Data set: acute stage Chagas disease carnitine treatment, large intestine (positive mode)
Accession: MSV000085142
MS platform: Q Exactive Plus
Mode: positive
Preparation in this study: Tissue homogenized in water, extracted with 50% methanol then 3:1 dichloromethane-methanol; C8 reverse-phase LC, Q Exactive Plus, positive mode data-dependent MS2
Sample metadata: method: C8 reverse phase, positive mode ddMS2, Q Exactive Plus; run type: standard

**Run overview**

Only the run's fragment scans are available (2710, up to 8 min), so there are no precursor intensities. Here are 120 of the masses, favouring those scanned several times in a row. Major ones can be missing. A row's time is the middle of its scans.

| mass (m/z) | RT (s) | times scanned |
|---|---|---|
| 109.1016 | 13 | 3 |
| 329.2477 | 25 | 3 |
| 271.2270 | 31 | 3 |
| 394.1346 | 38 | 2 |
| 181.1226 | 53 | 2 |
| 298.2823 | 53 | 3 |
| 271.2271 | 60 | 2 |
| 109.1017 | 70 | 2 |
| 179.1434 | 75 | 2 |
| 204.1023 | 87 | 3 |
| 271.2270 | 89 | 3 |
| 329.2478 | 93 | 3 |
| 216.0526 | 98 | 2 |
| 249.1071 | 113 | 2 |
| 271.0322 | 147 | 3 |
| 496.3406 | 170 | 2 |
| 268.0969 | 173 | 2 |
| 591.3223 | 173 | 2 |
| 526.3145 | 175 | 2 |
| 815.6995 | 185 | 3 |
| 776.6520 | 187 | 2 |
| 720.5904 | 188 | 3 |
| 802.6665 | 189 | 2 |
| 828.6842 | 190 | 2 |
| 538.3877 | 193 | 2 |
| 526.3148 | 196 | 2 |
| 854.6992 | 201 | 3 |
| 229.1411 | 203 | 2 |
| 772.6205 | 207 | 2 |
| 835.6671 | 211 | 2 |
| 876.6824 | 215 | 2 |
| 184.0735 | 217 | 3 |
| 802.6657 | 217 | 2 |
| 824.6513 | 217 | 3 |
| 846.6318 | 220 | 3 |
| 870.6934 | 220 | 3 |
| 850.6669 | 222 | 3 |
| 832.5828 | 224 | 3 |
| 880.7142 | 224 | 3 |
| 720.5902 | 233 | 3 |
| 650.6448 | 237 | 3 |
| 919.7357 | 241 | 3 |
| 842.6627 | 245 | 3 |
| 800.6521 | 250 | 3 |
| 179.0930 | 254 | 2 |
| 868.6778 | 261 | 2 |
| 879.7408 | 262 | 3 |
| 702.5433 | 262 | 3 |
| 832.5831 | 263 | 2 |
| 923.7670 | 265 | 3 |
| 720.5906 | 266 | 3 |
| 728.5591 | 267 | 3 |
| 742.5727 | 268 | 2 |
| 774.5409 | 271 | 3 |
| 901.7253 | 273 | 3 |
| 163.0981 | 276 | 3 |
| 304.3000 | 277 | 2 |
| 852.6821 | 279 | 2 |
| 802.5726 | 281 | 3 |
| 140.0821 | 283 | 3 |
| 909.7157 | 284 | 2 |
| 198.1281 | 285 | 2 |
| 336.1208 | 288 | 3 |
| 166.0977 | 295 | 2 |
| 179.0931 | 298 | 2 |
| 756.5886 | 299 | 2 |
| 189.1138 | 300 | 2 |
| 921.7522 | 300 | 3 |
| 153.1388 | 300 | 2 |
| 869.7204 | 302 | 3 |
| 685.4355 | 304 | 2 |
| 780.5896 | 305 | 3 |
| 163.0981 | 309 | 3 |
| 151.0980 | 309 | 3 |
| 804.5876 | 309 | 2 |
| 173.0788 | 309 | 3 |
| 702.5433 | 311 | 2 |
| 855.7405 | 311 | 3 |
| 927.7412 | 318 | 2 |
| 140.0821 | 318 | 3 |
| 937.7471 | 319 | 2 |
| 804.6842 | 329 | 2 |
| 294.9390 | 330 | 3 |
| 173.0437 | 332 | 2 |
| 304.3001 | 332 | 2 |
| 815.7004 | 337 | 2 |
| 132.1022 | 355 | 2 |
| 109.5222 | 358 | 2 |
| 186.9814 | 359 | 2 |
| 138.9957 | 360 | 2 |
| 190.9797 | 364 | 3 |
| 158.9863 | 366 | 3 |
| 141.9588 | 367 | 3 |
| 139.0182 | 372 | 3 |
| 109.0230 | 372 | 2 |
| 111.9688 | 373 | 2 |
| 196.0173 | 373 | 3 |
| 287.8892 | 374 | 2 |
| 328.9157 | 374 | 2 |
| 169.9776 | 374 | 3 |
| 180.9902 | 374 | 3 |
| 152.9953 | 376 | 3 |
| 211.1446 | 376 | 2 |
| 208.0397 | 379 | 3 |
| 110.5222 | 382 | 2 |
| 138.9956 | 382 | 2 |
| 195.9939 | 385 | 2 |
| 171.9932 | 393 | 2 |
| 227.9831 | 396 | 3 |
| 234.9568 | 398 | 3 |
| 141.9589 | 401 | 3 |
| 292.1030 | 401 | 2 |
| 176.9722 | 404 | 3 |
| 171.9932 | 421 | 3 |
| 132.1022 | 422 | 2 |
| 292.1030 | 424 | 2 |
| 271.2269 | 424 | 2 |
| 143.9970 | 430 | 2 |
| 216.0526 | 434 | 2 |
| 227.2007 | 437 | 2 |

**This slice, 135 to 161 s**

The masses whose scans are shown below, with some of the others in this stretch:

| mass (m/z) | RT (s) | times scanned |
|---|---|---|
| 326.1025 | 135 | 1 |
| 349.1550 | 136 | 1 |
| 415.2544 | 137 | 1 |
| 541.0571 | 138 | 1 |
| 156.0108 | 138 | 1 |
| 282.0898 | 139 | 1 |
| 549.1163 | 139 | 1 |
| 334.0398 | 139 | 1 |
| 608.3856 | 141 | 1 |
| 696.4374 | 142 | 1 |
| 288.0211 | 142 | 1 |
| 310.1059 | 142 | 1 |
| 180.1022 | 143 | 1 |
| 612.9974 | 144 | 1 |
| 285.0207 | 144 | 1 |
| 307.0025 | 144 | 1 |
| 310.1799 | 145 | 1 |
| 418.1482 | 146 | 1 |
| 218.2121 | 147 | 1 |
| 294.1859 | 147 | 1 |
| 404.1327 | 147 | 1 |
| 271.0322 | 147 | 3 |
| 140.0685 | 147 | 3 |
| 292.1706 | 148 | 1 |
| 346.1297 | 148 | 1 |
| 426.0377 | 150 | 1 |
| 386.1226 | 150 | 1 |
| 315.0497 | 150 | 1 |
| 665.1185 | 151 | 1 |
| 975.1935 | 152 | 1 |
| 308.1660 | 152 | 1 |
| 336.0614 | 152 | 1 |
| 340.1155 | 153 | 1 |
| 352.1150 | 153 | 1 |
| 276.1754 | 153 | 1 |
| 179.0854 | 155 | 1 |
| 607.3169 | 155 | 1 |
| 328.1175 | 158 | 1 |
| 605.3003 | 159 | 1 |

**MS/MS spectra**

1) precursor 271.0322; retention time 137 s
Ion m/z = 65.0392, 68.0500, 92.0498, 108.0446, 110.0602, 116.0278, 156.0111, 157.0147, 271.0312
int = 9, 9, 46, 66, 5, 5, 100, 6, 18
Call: Putatively sulfamethizole (C9H10N4O2S2, [M+H]+): Cc1nnc(NS(=O)(=O)c2ccc(N)cc2)s1. (Benzenoids / Benzene and substituted derivatives).
Peak assignments:
- 65.0392 = C5H5+
- 92.0498 = C6H6N+ (piece *c1ccc(N)cc1)
- 108.0446 = C6H6NO+
- 110.0602 = C6H8NO+
- 116.0278 = C3H6N3S+
- 156.0111 = C6H6NO2S+ (piece *S(=O)(=O)c1ccc(N)cc1)
- 271.0312 = precursor

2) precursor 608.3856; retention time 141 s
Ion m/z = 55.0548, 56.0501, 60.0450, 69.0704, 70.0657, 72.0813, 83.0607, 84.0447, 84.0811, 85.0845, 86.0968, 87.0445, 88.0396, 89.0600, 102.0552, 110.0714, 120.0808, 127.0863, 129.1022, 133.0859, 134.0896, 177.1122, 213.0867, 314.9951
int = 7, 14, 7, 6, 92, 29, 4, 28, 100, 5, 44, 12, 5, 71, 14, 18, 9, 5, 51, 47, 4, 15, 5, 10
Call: Ion formula probably C26H58NO14+. Estimated probability 0.78.
Peak assignments:
- 55.0548 = C4H7+
- 69.0704 = C5H9+
- 87.0445 = C4H7O2+
- 89.0600 = C4H9O2+
- 133.0859 = C6H13O3+
- 177.1122 = C8H17O4+

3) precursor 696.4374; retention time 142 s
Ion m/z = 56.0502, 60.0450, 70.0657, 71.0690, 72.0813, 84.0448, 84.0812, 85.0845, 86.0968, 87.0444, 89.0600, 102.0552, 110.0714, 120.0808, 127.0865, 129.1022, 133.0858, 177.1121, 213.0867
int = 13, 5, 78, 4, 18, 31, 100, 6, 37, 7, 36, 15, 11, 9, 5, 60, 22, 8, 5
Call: Ion formula probably C30H66NO16+. Estimated probability 0.67.
Peak assignments:
- 87.0444 = C4H7O2+
- 89.0600 = C4H9O2+
- 133.0858 = C6H13O3+
- 177.1121 = C8H17O4+

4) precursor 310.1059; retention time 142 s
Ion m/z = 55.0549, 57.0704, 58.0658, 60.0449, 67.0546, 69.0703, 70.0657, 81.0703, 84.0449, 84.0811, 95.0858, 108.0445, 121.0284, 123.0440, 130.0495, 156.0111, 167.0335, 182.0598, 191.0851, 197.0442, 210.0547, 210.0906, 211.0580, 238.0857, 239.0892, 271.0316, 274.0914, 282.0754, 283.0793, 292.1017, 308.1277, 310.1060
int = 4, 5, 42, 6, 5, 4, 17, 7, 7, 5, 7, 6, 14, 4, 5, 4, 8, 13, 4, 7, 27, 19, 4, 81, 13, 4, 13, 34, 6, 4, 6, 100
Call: Neutral losses: C2H4 to 282.0754. Low-mass fragments fit 123.0440 C7H7O2+, 108.0445 C6H6NO+, 95.0858 C7H11+, 84.0811 C5H10N+, 84.0449 C4H6NO+, 81.0703 C6H9+, 70.0657 C4H8N+, 67.0546 C5H7+, 60.0449 C2H6NO+, 58.0658 C3H8N+, 57.0704 C4H9+. Often a marker: 70.0657 (proline immonium); isomers are possible. Formula: undetermined. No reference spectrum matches.

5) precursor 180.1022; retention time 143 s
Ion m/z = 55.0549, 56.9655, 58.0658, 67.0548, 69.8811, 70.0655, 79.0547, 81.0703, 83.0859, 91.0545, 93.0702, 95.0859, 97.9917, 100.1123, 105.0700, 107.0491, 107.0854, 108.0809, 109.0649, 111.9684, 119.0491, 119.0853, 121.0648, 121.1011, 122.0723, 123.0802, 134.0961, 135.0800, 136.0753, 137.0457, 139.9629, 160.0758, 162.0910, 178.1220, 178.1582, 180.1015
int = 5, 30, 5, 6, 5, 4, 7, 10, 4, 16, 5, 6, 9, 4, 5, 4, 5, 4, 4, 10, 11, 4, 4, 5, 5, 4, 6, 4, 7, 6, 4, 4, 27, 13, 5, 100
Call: Ion formula C10H14NO2+; adduct and structure open. Estimated probability 0.95.
Peak assignments:
- 55.0549 = C4H7+
- 58.0658 = C3H8N+
- 67.0548 = C5H7+
- 70.0655 = C4H8N+
- 79.0547 = C6H7+
- 81.0703 = C6H9+ (loss of C4H5NO2)
- 83.0859 = C6H11+ (loss of C4H3NO2)
- 91.0545 = C7H7+ (loss of C3H7NO2)
- 93.0702 = C7H9+ (loss of C3H5NO2)
- 95.0859 = C7H11+ (loss of C3H3NO2)
- 105.0700 = C8H9+ (loss of C2H5NO2)
- 107.0491 = C7H7O+ (loss of C3H7NO)
- 107.0854 = C8H11+ (loss of C2H3NO2)
- 108.0809 = C7H10N+ (loss of C3H4O2)
- 109.0649 = C7H9O+ (loss of C3H5NO)
- 119.0491 = C8H7O+ (loss of C2H7NO)
- 119.0853 = C9H11+ (loss of CH3NO2)
- 121.0648 = C8H9O+ (loss of C2H5NO)
- 121.1011 = C9H13+ (loss of CHNO2)
- 122.0723 = C8H10O+•
- 123.0802 = C8H11O+ (loss of C2H3NO)
- 134.0961 = C9H12N+ (loss of CH2O2)
- 135.0800 = C9H11O+ (loss of CH3NO)
- 136.0753 = C8H10NO+ (loss of C2H4O)
- 162.0910 = C10H12NO+ (loss of H2O)
- 180.1015 = precursor

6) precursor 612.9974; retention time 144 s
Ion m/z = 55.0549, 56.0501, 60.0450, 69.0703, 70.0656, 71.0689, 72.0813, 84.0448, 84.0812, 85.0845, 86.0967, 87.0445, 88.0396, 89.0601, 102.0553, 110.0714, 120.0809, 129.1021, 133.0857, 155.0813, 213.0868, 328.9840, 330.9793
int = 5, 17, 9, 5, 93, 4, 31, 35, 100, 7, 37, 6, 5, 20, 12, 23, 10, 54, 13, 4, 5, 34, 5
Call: Low-mass fragments fit 133.0857 C6H13O3+, 129.1021 C6H13N2O+, 120.0809 C8H10N+, 110.0714 C5H8N3+, 102.0553 C4H8NO2+, 89.0601 C4H9O2+, 88.0396 C3H6NO2+, 87.0445 C4H7O2+, 86.0967 C5H12N+, 84.0812 C5H10N+, 84.0448 C4H6NO+, 72.0813 C4H10N+, 70.0656 C4H8N+, 60.0450 C2H6NO+, 56.0501 C3H6N+. Often a marker: 110.0714 (histidine immonium), 89.0601 (polyethylene glycol unit), 86.0967 (leucine or isoleucine immonium); isomers are possible. Formula: undetermined. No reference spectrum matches.

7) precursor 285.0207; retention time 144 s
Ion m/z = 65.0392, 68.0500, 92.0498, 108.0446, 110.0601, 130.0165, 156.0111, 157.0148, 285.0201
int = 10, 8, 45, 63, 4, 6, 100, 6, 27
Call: Neutral formula C10H9ClN4O2S ([M+H]+); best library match Sulfachloropyridazine, SMILES Nc1ccc(S(=O)(=O)Nc2ccc(Cl)nn2)cc1. Regioisomers cannot be ruled out by MS2.
Peak assignments:
- 65.0392 = C5H5+
- 68.0500 = C4H6N+
- 92.0498 = C6H6N+ (piece *c1ccc(N)cc1)
- 108.0446 = C6H6NO+
- 110.0601 = C6H8NO+
- 130.0165 = C4H5ClN3+ (piece *Nc1ccc(Cl)nn1)
- 156.0111 = C6H6NO2S+ (piece *S(=O)(=O)c1ccc(N)cc1)
- 285.0201 = precursor

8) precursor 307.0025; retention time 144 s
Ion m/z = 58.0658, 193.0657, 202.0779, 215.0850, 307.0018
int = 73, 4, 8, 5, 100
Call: Comes out with scan 7, and the two masses fit one molecule, C10H9ClN4O2S, as [M+H]+ there and [M+Na]+ here. The ion is then C10H9ClN4NaO2S+.

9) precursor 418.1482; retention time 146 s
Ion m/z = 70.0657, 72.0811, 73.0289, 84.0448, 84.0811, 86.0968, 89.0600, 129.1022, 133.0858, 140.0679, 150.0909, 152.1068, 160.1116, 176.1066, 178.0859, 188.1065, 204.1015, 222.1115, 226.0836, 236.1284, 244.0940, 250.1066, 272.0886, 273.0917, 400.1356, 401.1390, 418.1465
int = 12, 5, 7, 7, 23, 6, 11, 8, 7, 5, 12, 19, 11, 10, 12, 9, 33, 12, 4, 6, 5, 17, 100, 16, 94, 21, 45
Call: Low-mass fragments fit 133.0858 C6H13O3+, 129.1022 C6H13N2O+, 89.0600 C4H9O2+, 86.0968 C5H12N+, 84.0811 C5H10N+, 84.0448 C4H6NO+, 73.0289 C3H5O2+, 72.0811 C4H10N+, 70.0657 C4H8N+. Often a marker: 84.0811 (lysine or pipecolate immonium); isomers are possible. Formula: undetermined. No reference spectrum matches.

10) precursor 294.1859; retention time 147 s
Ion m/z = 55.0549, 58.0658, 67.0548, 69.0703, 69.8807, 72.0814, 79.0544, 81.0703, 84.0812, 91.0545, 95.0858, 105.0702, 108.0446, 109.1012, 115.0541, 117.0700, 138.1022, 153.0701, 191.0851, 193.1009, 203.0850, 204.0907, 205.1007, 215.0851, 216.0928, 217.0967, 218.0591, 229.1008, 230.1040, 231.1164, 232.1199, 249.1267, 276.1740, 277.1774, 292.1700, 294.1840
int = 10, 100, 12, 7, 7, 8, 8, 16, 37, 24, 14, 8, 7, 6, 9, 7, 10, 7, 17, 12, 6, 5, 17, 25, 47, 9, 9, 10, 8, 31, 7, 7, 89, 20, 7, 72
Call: Low-mass fragments fit 117.0700 C9H9+, 115.0541 C9H7+, 109.1012 C8H13+, 108.0446 C6H6NO+, 105.0702 C8H9+, 95.0858 C7H11+, 91.0545 C7H7+, 84.0812 C5H10N+, 81.0703 C6H9+, 79.0544 C6H7+, 72.0814 C4H10N+, 69.0703 C5H9+, 67.0548 C5H7+, 58.0658 C3H8N+, 55.0549 C4H7+. Often a marker: 91.0545 (benzyl or tropylium), 84.0812 (lysine or pipecolate immonium); isomers are possible. Formula: undetermined. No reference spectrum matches.

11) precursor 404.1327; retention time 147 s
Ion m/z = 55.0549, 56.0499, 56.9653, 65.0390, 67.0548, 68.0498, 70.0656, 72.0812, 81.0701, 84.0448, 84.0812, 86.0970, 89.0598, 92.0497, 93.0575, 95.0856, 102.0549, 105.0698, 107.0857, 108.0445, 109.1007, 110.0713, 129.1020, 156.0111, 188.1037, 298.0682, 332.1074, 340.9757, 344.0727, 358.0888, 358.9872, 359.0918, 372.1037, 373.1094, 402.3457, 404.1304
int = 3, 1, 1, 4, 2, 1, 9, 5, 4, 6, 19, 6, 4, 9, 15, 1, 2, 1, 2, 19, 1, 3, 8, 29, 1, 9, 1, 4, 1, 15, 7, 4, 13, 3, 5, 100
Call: Low-mass fragments fit 129.1020 C6H13N2O+, 110.0713 C5H8N3+, 108.0445 C6H6NO+, 107.0857 C8H11+, 102.0549 C4H8NO2+, 92.0497 C6H6N+, 89.0598 C4H9O2+, 86.0970 C5H12N+, 84.0812 C5H10N+, 84.0448 C4H6NO+, 81.0701 C6H9+, 72.0812 C4H10N+, 70.0656 C4H8N+, 67.0548 C5H7+, 65.0390 C5H5+, 55.0549 C4H7+. Often a marker: 86.0970 (leucine or isoleucine immonium), 84.0812 (lysine or pipecolate immonium), 84.0448 (glutamate or glutamine fragment); isomers are possible. Formula: undetermined. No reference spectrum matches.

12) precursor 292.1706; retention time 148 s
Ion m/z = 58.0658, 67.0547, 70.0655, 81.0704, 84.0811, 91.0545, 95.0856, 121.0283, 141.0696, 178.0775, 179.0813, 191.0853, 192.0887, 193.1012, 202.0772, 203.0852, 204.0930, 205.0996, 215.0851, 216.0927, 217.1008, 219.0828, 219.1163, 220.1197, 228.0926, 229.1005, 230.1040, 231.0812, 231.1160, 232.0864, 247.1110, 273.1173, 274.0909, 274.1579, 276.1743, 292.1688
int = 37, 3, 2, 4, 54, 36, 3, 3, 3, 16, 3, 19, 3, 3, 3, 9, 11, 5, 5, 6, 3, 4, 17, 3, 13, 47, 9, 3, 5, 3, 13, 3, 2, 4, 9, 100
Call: Ion C20H22NO+, likely [M+H]+ of C20H21NO; structure open. Estimated probability 0.89.
Possible structures for C20H21NO [M+H]+ (probability):
- CN(C)CCC=C1c2ccccc2C2OC2c2ccccc21 (0.24)
- CN(C)CCC=C1c2ccccc2CC(=O)c2ccccc21 (in silico) (0.14)
- something else (0.62)
Peak assignments:
- 58.0658 = C3H8N+
- 67.0547 = C5H7+
- 70.0655 = C4H8N+
- 81.0704 = C6H9+
- 84.0811 = C5H10N+
- 91.0545 = C7H7+
- 95.0856 = C7H11+
- 141.0696 = C11H9+
- 178.0775 = C14H10+•
- 191.0853 = C15H11+
- 193.1012 = C15H13+ (loss of C5H9NO)
- 203.0852 = C16H11+ (loss of C4H11NO)
- 204.0930 = C16H12+•
- 215.0851 = C17H11+
- 217.1008 = C17H13+ (loss of C3H9NO)
- 292.1688 = precursor

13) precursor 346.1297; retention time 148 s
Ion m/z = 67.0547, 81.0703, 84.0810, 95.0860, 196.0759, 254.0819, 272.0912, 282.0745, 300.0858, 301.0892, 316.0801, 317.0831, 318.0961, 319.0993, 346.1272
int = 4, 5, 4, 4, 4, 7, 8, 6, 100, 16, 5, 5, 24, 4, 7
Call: Ion formula C18H20NO6+; adduct and structure open.

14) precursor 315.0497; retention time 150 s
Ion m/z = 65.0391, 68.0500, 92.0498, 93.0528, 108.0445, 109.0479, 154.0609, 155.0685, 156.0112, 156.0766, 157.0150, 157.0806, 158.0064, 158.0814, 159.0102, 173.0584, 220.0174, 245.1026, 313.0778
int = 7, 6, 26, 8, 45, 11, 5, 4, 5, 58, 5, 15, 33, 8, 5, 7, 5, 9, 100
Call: Low-mass fragments fit 158.0814 C7H12NO3+, 156.0766 C6H10N3O2+, 108.0445 C6H6NO+, 92.0498 C6H6N+, 68.0500 C4H6N+, 65.0391 C5H5+. Formula: undetermined. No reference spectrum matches.

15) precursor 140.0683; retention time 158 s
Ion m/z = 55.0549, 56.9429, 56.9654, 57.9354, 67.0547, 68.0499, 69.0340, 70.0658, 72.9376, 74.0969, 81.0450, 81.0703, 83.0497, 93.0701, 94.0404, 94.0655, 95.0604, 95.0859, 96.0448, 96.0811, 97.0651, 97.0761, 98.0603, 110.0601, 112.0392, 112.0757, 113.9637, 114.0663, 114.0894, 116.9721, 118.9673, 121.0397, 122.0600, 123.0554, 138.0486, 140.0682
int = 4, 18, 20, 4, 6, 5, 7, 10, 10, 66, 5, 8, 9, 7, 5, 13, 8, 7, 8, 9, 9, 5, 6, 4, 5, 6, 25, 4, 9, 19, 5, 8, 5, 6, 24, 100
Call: Ion formula probably C5H11NNaO2+. The call may need more than this one scan. Some main peaks are unassigned, so the spectrum may be mixed.

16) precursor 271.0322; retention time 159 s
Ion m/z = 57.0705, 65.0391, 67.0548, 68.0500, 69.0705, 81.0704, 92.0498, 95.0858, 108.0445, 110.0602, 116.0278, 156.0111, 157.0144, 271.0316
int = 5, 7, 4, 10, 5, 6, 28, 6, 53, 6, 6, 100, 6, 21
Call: [M+H]+ of C9H10N4O2S2; best candidate, uncertain: sulfamethizole, Cc1nnc(NS(=O)(=O)c2ccc(N)cc2)s1. Estimated probability 0.54. Likely class: Benzene and substituted derivatives.
Possible structures for C9H10N4O2S2 [M+H]+ (probability):
- sulfamethizole, Cc1nnc(NS(=O)(=O)c2ccc(N)cc2)s1 (0.54)
- something else (0.46)
Peak assignments:
- 65.0391 = C5H5+
- 67.0548 = C5H7+
- 68.0500 = C4H6N+
- 69.0705 = C5H9+
- 81.0704 = C6H9+
- 92.0498 = C6H6N+
- 95.0858 = C7H11+
- 108.0445 = C6H6NO+
- 110.0602 = C6H8NO+
- 116.0278 = C3H6N3S+
- 156.0111 = C6H6NO2S+
- 271.0316 = precursor

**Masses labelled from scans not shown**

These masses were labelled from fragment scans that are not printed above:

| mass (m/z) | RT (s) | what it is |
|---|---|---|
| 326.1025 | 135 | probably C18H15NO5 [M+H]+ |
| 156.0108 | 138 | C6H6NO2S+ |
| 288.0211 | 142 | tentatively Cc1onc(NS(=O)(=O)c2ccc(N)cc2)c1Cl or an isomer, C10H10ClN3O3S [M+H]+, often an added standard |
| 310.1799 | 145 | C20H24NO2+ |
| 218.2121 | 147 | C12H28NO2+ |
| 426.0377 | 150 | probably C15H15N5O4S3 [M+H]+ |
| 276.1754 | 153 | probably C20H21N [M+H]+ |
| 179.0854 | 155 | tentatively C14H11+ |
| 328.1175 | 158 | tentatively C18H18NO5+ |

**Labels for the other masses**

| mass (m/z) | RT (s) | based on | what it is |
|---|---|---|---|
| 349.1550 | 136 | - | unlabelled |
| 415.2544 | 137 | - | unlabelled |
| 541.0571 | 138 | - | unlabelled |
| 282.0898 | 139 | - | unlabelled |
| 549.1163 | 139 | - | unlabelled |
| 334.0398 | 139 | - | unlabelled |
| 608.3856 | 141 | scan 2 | tentatively C26H58NO14+ |
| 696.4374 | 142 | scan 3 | tentatively C30H66NO16+ |
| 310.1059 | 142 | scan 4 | unlabelled |
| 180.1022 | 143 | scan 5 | C10H14NO2+ |
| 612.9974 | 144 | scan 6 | unlabelled |
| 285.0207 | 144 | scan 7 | putatively Sulfachloropyridazine, C10H9ClN4O2S [M+H]+, often an added standard |
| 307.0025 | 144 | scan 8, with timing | probably [M+Na]+ of the molecule that gives 285.0207 (putatively Sulfachloropyridazine), often an added standard |
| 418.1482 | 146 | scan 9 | unlabelled |
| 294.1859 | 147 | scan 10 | unlabelled |
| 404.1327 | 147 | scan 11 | unlabelled |
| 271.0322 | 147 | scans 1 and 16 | putatively sulfamethizole, C9H10N4O2S2 [M+H]+, often an added standard |
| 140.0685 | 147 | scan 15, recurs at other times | tentatively C5H11NNaO2+ (the spectrum may be mixed) (perhaps background, or a peak's tail) |
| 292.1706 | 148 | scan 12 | probably C20H21NO [M+H]+ |
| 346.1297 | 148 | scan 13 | probably C18H20NO6+ |
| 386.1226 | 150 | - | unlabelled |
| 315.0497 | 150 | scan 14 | unlabelled |
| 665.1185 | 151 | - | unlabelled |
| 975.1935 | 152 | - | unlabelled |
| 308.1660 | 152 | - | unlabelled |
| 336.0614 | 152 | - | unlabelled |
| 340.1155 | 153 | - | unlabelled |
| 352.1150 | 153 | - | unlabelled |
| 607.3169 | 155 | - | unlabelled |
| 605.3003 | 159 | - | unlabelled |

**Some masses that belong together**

- At 144 s, 2 masses probably come from one molecule, putatively Sulfachloropyridazine (C10H9ClN4O2S), often an added standard: 285.0207 [M+H]+ and 307.0025 [M+Na]+.